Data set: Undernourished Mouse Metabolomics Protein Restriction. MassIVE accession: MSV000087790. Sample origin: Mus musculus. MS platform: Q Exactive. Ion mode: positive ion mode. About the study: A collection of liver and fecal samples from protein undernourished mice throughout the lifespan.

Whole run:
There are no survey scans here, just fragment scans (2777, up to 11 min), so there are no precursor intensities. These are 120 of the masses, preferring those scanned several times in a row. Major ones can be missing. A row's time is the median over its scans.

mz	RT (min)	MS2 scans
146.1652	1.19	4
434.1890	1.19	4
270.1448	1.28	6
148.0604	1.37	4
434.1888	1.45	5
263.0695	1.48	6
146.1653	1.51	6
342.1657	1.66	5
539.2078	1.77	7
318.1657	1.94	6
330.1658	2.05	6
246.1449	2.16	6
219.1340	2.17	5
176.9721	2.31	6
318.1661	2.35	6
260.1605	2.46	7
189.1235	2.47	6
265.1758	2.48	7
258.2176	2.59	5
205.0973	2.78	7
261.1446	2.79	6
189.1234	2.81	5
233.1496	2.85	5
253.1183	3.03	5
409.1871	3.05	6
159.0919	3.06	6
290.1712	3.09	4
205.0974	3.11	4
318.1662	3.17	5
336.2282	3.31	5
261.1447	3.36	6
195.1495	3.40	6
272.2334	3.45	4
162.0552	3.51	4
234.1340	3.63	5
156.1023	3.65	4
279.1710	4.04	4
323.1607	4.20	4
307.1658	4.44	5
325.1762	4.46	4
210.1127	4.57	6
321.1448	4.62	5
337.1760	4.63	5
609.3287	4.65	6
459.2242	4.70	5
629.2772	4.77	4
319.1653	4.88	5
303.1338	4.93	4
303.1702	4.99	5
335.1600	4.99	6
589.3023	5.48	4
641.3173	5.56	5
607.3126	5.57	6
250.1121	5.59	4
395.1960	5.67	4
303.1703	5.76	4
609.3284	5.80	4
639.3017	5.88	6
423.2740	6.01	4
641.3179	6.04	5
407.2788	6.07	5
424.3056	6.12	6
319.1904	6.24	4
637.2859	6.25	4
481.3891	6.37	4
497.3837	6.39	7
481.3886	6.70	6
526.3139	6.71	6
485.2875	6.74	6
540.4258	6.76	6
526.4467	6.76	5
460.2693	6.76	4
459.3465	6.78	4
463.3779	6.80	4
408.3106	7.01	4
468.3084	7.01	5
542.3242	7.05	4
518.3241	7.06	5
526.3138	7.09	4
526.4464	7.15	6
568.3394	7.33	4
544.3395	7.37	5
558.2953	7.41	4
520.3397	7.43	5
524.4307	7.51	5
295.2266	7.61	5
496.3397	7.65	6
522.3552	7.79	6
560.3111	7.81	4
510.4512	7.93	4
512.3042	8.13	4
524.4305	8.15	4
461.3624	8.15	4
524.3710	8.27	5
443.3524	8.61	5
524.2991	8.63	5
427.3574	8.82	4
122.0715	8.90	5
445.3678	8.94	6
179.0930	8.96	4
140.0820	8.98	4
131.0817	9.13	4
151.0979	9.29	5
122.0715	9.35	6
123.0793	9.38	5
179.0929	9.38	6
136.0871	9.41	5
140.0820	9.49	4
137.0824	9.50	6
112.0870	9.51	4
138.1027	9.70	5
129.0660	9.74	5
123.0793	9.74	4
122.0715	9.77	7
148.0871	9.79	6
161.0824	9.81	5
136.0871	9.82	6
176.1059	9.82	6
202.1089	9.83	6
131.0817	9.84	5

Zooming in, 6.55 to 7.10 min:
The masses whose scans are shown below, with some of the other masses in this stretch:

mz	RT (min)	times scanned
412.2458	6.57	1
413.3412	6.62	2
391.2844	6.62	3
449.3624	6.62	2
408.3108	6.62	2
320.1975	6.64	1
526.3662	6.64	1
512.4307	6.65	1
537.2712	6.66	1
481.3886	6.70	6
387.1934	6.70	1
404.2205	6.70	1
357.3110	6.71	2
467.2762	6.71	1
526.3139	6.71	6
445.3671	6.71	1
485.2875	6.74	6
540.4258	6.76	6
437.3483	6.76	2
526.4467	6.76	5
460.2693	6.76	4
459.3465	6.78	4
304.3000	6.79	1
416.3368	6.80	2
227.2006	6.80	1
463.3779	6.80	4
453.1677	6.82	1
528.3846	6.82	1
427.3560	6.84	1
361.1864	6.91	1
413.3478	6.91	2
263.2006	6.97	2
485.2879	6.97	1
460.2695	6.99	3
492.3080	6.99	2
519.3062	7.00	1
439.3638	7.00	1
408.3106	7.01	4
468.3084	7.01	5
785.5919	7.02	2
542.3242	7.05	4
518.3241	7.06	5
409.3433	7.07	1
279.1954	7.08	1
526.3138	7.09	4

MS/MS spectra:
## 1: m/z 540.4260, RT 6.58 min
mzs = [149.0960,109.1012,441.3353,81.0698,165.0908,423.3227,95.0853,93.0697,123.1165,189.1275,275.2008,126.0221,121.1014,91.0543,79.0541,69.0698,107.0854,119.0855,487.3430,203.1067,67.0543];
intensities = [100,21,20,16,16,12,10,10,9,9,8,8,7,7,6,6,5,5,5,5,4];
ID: Composition C31H58NO6+; not identified further. Estimated probability 0.95. Class: Prenol lipids.
Assigned peaks:
  67.0543 C5H7+
  69.0698 C5H9+
  79.0541 C6H7+
  81.0698 C6H9+
  91.0543 C7H7+
  93.0697 C7H9+
  95.0853 C7H11+
  107.0854 C8H11+
  109.1012 C8H13+
  119.0855 C9H11+
  121.1014 C9H13+
  123.1165 C9H15+
  149.0960 C10H13O+
  165.0908 C10H13O2+
  189.1275 C13H17O+
  203.1067 C13H15O2+
  275.2008 C18H27O2+
  441.3353 C29H45O3+

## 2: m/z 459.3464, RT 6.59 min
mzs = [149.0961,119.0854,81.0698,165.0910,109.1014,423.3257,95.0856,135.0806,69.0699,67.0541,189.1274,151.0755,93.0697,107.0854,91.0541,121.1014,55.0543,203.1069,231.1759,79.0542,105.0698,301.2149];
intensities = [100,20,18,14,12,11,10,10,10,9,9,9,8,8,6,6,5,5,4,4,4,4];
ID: Best ion formula, uncertain: C29H47O4+. Estimated probability 0.89.
Assigned peaks:
  55.0543 C4H7+
  67.0541 C5H7+
  69.0699 C5H9+
  79.0542 C6H7+
  81.0698 C6H9+
  91.0541 C7H7+
  93.0697 C7H9+
  95.0856 C7H11+
  105.0698 C8H9+
  107.0854 C8H11+
  109.1014 C8H13+
  119.0854 C9H11+
  121.1014 C9H13+
  135.0806 C9H11O+
  149.0961 C10H13O+
  151.0755 C9H11O2+
  165.0910 C10H13O2+
  189.1274 C13H17O+
  203.1069 C13H15O2+
  301.2149 C20H29O2+
  423.3257 C29H43O2+

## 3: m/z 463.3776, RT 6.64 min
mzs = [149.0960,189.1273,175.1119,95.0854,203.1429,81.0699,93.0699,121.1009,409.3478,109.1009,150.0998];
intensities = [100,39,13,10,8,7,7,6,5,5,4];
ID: Ion C29H51O4+, likely [M+H]+ of C29H50O4; structure open. Estimated probability 0.95. Class: Prenol lipids.
Assigned peaks:
  81.0699 C6H9+
  93.0699 C7H9+
  95.0854 C7H11+
  109.1009 C8H13+
  121.1009 C9H13+
  149.0960 C10H13O+
  175.1119 C12H15O+
  189.1273 C13H17O+
  203.1429 C14H19O+
  409.3478 C29H45O+
Chance of each structure for C29H50O4 [M+H]+:
  CC1=C(C)C(=O)C(CCC(C)(O)CCCC(C)CCCC(C)CCCC(C)CO)=C(C)C1=O, p=0.06
  Cc1c(C)c2c(c(C)c1O)CCC(C)(CCCC(C)CC(O)CC(C)CCCC(C)(C)O)O2, p=0.04
  Cc1cc(C)c2c(c1C)OC(C)(CCCC(C)CCCC(C)(O)CCC(O)C(C)(C)O)CC2 (in silico), p=0.04
  Cc1c(C)c2c(c(C)c1O)CCC(C)(CCCC(C)CCCC(C)(O)CCCC(C)(C)O)O2, p=0.04
  something else, p=0.82

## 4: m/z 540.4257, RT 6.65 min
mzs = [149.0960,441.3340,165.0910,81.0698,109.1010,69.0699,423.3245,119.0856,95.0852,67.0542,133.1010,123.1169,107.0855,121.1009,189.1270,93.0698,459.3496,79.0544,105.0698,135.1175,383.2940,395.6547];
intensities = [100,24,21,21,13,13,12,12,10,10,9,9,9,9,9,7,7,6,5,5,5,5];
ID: Composition C31H58NO6+; not identified further. Estimated probability 0.95. Class: Prenol lipids.
Assigned peaks:
  67.0542 C5H7+
  69.0699 C5H9+
  79.0544 C6H7+
  81.0698 C6H9+
  93.0698 C7H9+
  95.0852 C7H11+
  105.0698 C8H9+
  107.0855 C8H11+
  109.1010 C8H13+
  119.0856 C9H11+
  121.1009 C9H13+
  123.1169 C9H15+
  133.1010 C10H13+
  135.1175 C10H15+
  149.0960 C10H13O+
  165.0910 C10H13O2+
  189.1270 C13H17O+
  423.3245 C29H43O2+

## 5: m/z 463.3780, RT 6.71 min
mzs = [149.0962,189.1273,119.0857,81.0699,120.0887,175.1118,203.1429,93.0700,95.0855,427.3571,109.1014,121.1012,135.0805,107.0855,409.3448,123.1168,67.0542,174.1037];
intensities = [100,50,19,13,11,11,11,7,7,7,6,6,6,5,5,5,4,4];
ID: Composition C29H51O4+; not identified further. Another ion of the same compound would help confirm this. Estimated probability 0.94.
Assigned peaks:
  67.0542 C5H7+
  81.0699 C6H9+
  93.0700 C7H9+
  95.0855 C7H11+
  107.0855 C8H11+
  109.1014 C8H13+
  119.0857 C9H11+
  121.1012 C9H13+
  123.1168 C9H15+
  135.0805 C9H11O+
  149.0962 C10H13O+
  175.1118 C12H15O+
  189.1273 C13H17O+
  203.1429 C14H19O+
  409.3448 C29H45O+
  427.3571 C29H47O2+

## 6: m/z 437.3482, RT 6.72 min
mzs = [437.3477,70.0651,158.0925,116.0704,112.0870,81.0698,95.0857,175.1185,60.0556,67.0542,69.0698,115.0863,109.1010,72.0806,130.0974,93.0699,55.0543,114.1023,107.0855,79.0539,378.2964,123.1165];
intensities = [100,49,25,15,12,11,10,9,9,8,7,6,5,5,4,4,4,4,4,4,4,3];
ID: Ion C24H45N4O3+, likely [M+H]+ of C24H44N4O3; structure open. Estimated probability 0.97. Class: Carboxylic acids and derivatives.
Assigned peaks:
  55.0543 C4H7+
  67.0542 C5H7+
  69.0698 C5H9+
  70.0651 C4H8N+
  72.0806 C4H10N+
  79.0539 C6H7+
  81.0698 C6H9+
  93.0699 C7H9+
  95.0857 C7H11+
  107.0855 C8H11+
  109.1010 C8H13+
  112.0870 C5H10N3+
  114.1023 C5H12N3+
  115.0863 C5H11N2O+
  116.0704 C5H10NO2+
  123.1165 C9H15+
  130.0974 C5H12N3O+
  158.0925 C6H12N3O2+
  175.1185 C6H15N4O2+
  437.3477 C24H45N4O3+ (precursor)

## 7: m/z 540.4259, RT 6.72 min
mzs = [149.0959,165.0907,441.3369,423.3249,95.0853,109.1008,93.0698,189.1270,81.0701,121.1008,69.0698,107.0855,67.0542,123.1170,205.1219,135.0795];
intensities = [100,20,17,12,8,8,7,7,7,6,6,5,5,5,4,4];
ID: Composition C31H58NO6+; not identified further. Estimated probability 0.95. Class: Prenol lipids.
Assigned peaks:
  67.0542 C5H7+
  69.0698 C5H9+
  81.0701 C6H9+
  93.0698 C7H9+
  95.0853 C7H11+
  107.0855 C8H11+
  109.1008 C8H13+
  121.1008 C9H13+
  123.1170 C9H15+
  135.0795 C9H11O+
  149.0959 C10H13O+
  165.0907 C10H13O2+
  189.1270 C13H17O+
  205.1219 C13H17O2+
  423.3249 C29H43O2+
  441.3369 C29H45O3+

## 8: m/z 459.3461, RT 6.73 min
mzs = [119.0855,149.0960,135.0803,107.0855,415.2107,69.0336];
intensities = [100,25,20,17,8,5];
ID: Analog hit: a known compound | CCC1C(O)C2C(CC(O)C3(C)C(C(C)CC(C)C(=O)O)CCC23)C2(C)CCC(O)CC12 | [M+H-2H2O]+ | delta +44.0262 | +C2H4O. Ion formula C29H47O4+. Treat the relationship as a lead only.
Assigned peaks:
  69.0336 C4H5O+
  107.0855 C8H11+
  119.0855 C9H11+
  135.0803 C9H11O+
  149.0960 C10H13O+

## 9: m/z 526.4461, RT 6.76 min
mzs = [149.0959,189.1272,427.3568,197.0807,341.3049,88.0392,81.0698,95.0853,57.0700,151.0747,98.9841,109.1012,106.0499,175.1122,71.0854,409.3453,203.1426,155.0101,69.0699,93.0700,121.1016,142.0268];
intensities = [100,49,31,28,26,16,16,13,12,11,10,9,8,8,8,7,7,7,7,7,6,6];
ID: The ion is best explained as C31H60NO5+.
Assigned peaks:
  57.0700 C4H9+
  69.0699 C5H9+
  71.0854 C5H11+
  81.0698 C6H9+
  93.0700 C7H9+
  95.0853 C7H11+
  109.1012 C8H13+
  121.1016 C9H13+
  149.0959 C10H13O+
  151.0747 C9H11O2+
  175.1122 C12H15O+
  189.1272 C13H17O+
  197.0807 C10H13O4+
  203.1426 C14H19O+
  341.3049 C21H41O3+
  409.3453 C29H45O+
  427.3568 C29H47O2+

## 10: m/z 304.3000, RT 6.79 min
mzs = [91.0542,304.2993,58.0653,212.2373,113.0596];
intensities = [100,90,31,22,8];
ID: Composition C21H38N+; not identified further. Estimated probability 1.00. Class: Benzene and substituted derivatives.
Assigned peaks:
  58.0653 C3H8N+
  91.0542 C7H7+
  212.2373 C14H30N+
  304.2993 C21H38N+ (precursor)

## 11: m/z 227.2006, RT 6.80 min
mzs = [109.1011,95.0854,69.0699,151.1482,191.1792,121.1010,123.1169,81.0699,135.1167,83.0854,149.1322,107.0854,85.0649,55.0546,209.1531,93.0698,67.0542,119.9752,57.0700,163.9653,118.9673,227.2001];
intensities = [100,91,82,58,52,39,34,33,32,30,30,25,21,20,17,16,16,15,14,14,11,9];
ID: Ion C14H27O2+, likely [M+H]+ of C14H26O2; structure open. Estimated probability 0.94.
Assigned peaks:
  55.0546 C4H7+
  57.0700 C4H9+
  67.0542 C5H7+
  69.0699 C5H9+
  81.0699 C6H9+
  83.0854 C6H11+
  85.0649 C5H9O+
  93.0698 C7H9+
  95.0854 C7H11+
  107.0854 C8H11+
  109.1011 C8H13+
  121.1010 C9H13+
  123.1169 C9H15+
  149.1322 C11H17+
  151.1482 C11H19+
  191.1792 C14H23+
  227.2001 C14H27O2+ (precursor)

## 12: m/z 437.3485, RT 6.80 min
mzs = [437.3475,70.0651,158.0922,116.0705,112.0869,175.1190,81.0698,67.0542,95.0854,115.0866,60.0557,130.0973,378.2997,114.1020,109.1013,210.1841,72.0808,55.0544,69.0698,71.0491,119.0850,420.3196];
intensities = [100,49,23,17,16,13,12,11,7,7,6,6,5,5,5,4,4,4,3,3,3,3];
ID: Ion C24H45N4O3+, likely [M+H]+ of C24H44N4O3; structure open. Estimated probability 0.97. Class: Carboxylic acids and derivatives.
Assigned peaks:
  55.0544 C4H7+
  67.0542 C5H7+
  69.0698 C5H9+
  70.0651 C4H8N+
  71.0491 C4H7O+
  72.0808 C4H10N+
  81.0698 C6H9+
  95.0854 C7H11+
  109.1013 C8H13+
  112.0869 C5H10N3+
  114.1020 C5H12N3+
  115.0866 C5H11N2O+
  116.0705 C5H10NO2+
  119.0850 C9H11+
  130.0973 C5H12N3O+
  158.0922 C6H12N3O2+
  175.1190 C6H15N4O2+
  378.2997 C23H40NO3+
  437.3475 C24H45N4O3+ (precursor)

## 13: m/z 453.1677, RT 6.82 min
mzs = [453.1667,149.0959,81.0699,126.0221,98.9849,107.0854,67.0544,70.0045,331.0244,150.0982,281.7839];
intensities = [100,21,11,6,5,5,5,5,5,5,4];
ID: Best ion formula, uncertain: C24H30KO6+. A better scan would help confirm this. Estimated probability 0.69.
Assigned peaks:
  67.0544 C5H7+
  81.0699 C6H9+
  98.9849 C2H4KO2+
  107.0854 C8H11+
  149.0959 C10H13O+
  453.1667 C24H30KO6+ (precursor)

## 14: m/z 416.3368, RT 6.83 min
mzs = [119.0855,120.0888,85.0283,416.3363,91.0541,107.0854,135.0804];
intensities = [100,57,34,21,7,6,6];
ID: Best ion formula, uncertain: C23H46NO5+. Estimated probability 0.88. Class: Fatty Acyls. A better scan would help confirm this.
Assigned peaks:
  85.0283 C4H5O2+
  91.0541 C7H7+
  107.0854 C8H11+
  119.0855 C9H11+
  135.0804 C9H11O+
  416.3363 C23H46NO5+ (precursor)

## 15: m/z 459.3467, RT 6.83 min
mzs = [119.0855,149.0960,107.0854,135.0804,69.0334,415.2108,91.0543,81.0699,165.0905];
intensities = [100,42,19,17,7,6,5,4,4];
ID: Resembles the [M+H-2H2O]+ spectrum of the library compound (CCC1C(O)C2C(CC(O)C3(C)C(C(C)CC(C)C(=O)O)CCC23)C2(C)CCC(O)CC12, m/z 415.3207); the precursor differs by +C2H4O. That gives C29H47O4+. Treat the relationship as a lead only.
Assigned peaks:
  69.0334 C4H5O+
  91.0543 C7H7+
  107.0854 C8H11+
  119.0855 C9H11+
  135.0804 C9H11O+
  149.0960 C10H13O+

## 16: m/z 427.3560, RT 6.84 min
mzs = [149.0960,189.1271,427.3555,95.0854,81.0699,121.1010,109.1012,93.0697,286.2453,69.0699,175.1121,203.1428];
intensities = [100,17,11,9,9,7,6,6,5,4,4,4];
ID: This mass peaks at the same time as that of scan 3, and together they fit one molecule, C29H50O4, as [M+H]+ there and [M+H-2H2O]+ here. So this ion is probably C29H47O2+.
Assigned peaks:
  69.0699 C5H9+
  81.0699 C6H9+
  93.0697 C7H9+
  95.0854 C7H11+
  109.1012 C8H13+
  121.1010 C9H13+
  149.0960 C10H13O+
  175.1121 C12H15O+
  189.1271 C13H17O+
  203.1428 C14H19O+
  427.3555 C29H47O2+ (precursor)
Chance of each structure for C29H46O2 [M+H]+:
  CC(C)=CCCC(C)=CCCC(C)CCCC1(C)CCc2c(C)c(O)c(C)c(C)c2O1, p=0.14
  CC(=CCCC1(C)CCc2c(C)cc(C)c(C)c2O1)CCC=C(C)CCCC(C)CO (in silico), p=0.09
  something else, p=0.77

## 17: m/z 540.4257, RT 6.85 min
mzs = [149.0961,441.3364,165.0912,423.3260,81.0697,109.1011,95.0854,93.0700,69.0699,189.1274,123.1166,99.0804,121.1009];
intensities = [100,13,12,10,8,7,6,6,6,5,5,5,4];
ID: Composition C31H58NO6+; not identified further. Estimated probability 0.95. Class: Prenol lipids.
Assigned peaks:
  69.0699 C5H9+
  81.0697 C6H9+
  93.0700 C7H9+
  95.0854 C7H11+
  99.0804 C6H11O+
  109.1011 C8H13+
  121.1009 C9H13+
  123.1166 C9H15+
  149.0961 C10H13O+
  165.0912 C10H13O2+
  189.1274 C13H17O+
  423.3260 C29H43O2+
  441.3364 C29H45O3+

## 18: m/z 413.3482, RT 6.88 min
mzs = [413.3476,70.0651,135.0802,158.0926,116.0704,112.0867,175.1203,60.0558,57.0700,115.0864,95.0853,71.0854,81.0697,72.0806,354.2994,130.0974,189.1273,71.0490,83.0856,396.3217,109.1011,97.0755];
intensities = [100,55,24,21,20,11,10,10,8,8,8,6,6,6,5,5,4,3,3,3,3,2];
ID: [M+H]+ of C16:0 N-Acyl Arginine (C22H44N4O3); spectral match. CCCCCCCCCCCCCCCC(=O)NC(CCCN=C(N)N)C(=O)O The spectrum does not place double bonds or branches.
Assigned peaks:
  57.0700 C4H9+
  70.0651 C4H8N+
  71.0490 C4H7O+
  71.0854 C5H11+
  72.0806 C4H10N+
  81.0697 C6H9+
  83.0856 C6H11+
  95.0853 C7H11+
  97.0755 C5H9N2+
  109.1011 C8H13+
  112.0867 C5H10N3+
  115.0864 C5H11N2O+
  116.0704 C5H10NO2+
  130.0974 C5H12N3O+
  158.0926 C6H12N3O2+
  354.2994 C21H40NO3+
  396.3217 C22H42N3O3+
  413.3476 C22H45N4O3+ (precursor)

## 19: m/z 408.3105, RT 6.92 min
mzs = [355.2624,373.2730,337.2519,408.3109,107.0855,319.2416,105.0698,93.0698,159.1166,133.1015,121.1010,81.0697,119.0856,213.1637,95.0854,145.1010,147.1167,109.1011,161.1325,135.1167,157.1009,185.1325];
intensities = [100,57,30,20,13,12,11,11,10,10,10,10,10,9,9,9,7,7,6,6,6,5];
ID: Composition C24H42NO4+; not identified further. Estimated probability 1.00. Class: Steroids and steroid derivatives.
Assigned peaks:
  81.0697 C6H9+
  93.0698 C7H9+
  95.0854 C7H11+
  105.0698 C8H9+
  107.0855 C8H11+
  109.1011 C8H13+
  119.0856 C9H11+
  121.1010 C9H13+
  133.1015 C10H13+
  135.1167 C10H15+
  145.1010 C11H13+
  147.1167 C11H15+
  157.1009 C12H13+
  159.1166 C12H15+
  161.1325 C12H17+
  185.1325 C14H17+
  213.1637 C16H21+
  319.2416 C24H31+
  337.2519 C24H33O+
  355.2624 C24H35O2+
  373.2730 C24H37O3+
  408.3109 C24H42NO4+ (precursor)
Chance of each structure for C24H38O4 [M+NH4]+:
  Apocholic acid, CC(CCC(=O)O)C1CCC2=C3CCC4CC(O)CCC4(C)C3CC(O)C21C, p=0.37
  7alpha-hydroxy-3-oxo-5beta-cholan-24-oate, CC(CCC(=O)O)C1CCC2C3C(O)CC4CC(=O)CCC4(C)C3CCC12C, p=0.07
  something else, p=0.56

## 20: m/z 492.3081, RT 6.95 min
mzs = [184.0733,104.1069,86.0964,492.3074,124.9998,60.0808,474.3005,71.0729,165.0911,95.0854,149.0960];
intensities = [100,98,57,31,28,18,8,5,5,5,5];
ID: LPC 16:2, C24H46NO7P, [M+H]+; lysophosphatidylcholine by its class-specific fragments. The chain is known only by its carbons and double bonds.
Assigned peaks:
  60.0808 C3H10N+
  86.0964 C5H12N+
  95.0854 C7H11+
  104.1069 C5H14NO+
  124.9998 C2H6O4P+
  149.0960 C10H13O+
  165.0911 C10H13O2+
  184.0733 C5H15NO4P+
  492.3074 C24H47NO7P+ (precursor)

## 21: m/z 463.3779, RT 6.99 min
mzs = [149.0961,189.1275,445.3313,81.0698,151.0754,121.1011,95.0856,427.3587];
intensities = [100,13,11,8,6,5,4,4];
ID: Ion C29H51O4+, likely [M+H]+ of C29H50O4; structure open. Estimated probability 0.91. Class: Prenol lipids.
Assigned peaks:
  81.0698 C6H9+
  95.0856 C7H11+
  121.1011 C9H13+
  149.0961 C10H13O+
  151.0754 C9H11O2+
  189.1275 C13H17O+

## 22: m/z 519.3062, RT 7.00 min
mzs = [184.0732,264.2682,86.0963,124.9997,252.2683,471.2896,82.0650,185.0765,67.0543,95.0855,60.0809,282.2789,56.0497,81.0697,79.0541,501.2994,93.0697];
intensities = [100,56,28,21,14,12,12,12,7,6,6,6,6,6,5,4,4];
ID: Fragments with one fitting formula: 95.0855 C7H11+, 86.0963 C5H12N+, 82.0650 C5H8N+, 81.0697 C6H9+, 67.0543 C5H7+, 60.0809 C3H10N+, 56.0497 C3H6N+. No formula scored well. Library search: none.

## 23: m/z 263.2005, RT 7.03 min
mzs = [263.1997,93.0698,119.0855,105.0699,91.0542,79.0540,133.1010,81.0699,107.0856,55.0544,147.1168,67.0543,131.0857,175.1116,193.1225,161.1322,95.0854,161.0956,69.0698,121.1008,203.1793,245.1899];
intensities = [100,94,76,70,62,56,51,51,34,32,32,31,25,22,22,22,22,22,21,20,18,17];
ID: Composition C17H27O2+; not identified further. Estimated probability 1.00.
Assigned peaks:
  55.0544 C4H7+
  67.0543 C5H7+
  69.0698 C5H9+
  79.0540 C6H7+
  81.0699 C6H9+
  91.0542 C7H7+
  93.0698 C7H9+
  95.0854 C7H11+
  105.0699 C8H9+
  107.0856 C8H11+
  119.0855 C9H11+
  121.1008 C9H13+
  131.0857 C10H11+
  133.1010 C10H13+
  147.1168 C11H15+
  161.0956 C11H13O+
  161.1322 C12H17+
  175.1116 C12H15O+
  193.1225 C12H17O2+
  203.1793 C15H23+
  245.1899 C17H25O+
  263.1997 C17H27O2+ (precursor)

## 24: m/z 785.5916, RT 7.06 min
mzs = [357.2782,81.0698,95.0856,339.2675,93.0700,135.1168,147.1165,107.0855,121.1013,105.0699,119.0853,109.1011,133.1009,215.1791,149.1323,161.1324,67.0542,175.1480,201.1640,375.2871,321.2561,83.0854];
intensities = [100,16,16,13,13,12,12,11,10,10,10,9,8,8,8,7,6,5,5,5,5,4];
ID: Composition C48H81O8+; not identified further. Estimated probability 1.00. Class: Steroids and steroid derivatives.
Assigned peaks:
  67.0542 C5H7+
  81.0698 C6H9+
  83.0854 C6H11+
  93.0700 C7H9+
  95.0856 C7H11+
  105.0699 C8H9+
  107.0855 C8H11+
  109.1011 C8H13+
  119.0853 C9H11+
  121.1013 C9H13+
  133.1009 C10H13+
  135.1168 C10H15+
  147.1165 C11H15+
  149.1323 C11H17+
  161.1324 C12H17+
  175.1480 C13H19+
  201.1640 C15H21+
  215.1791 C16H23+
  321.2561 C24H33+
  339.2675 C24H35O+
  357.2782 C24H37O2+

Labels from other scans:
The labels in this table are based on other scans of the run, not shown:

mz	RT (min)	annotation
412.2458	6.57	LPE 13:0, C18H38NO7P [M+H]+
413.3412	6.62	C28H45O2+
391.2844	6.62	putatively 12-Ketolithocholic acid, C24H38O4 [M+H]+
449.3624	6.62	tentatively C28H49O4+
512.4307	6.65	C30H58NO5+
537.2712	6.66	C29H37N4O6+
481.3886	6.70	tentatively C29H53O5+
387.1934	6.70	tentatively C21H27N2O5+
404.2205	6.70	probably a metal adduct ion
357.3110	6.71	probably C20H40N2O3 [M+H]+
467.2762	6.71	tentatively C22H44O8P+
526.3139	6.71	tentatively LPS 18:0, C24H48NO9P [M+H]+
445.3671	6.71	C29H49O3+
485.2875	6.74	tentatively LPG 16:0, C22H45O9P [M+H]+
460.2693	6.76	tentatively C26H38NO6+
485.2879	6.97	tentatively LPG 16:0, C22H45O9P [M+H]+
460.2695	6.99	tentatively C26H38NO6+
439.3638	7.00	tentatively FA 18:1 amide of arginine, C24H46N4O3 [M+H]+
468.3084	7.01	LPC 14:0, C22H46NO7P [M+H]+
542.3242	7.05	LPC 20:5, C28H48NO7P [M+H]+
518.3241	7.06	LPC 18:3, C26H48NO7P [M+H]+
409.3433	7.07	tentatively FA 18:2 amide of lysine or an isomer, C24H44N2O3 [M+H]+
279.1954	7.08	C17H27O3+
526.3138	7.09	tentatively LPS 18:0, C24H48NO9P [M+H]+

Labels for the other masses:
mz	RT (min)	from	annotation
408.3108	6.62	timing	probably [M+NH4]+ of the molecule that gives 391.2844 (putatively 12-Ketolithocholic acid)
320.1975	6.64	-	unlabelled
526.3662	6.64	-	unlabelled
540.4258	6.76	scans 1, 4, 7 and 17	C31H58NO6+
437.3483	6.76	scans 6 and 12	probably C24H44N4O3 [M+H]+
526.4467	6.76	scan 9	C31H60NO5+
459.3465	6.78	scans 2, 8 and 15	tentatively C29H47O4+
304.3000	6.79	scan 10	C21H38N+
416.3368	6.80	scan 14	tentatively C23H46NO5+
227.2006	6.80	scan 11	probably C14H26O2 [M+H]+
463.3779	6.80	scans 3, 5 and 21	probably C29H50O4 [M+H]+
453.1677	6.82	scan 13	tentatively C24H30KO6+
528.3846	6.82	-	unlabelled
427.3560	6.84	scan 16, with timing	probably [M+H-2H2O]+ of the molecule that gives 463.3779 (C29H50O4)
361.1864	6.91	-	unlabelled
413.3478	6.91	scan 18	putatively C16:0 N-Acyl Arginine or an isomer, C22H44N4O3 [M+H]+
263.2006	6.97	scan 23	C17H27O2+
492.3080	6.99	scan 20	LPC 16:2, C24H46NO7P [M+H]+
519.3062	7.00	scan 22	unlabelled
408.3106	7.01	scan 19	C24H42NO4+
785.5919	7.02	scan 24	C48H81O8+

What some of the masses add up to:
- At 6.62 min, 2 masses probably come from one molecule, putatively 12-Ketolithocholic acid (C24H38O4): 391.2844 [M+H]+ and 408.3108 [M+NH4]+.
- At 6.80 min, 2 masses probably come from one molecule, C29H50O4: 463.3779 [M+H]+ and 427.3560 [M+H-2H2O]+.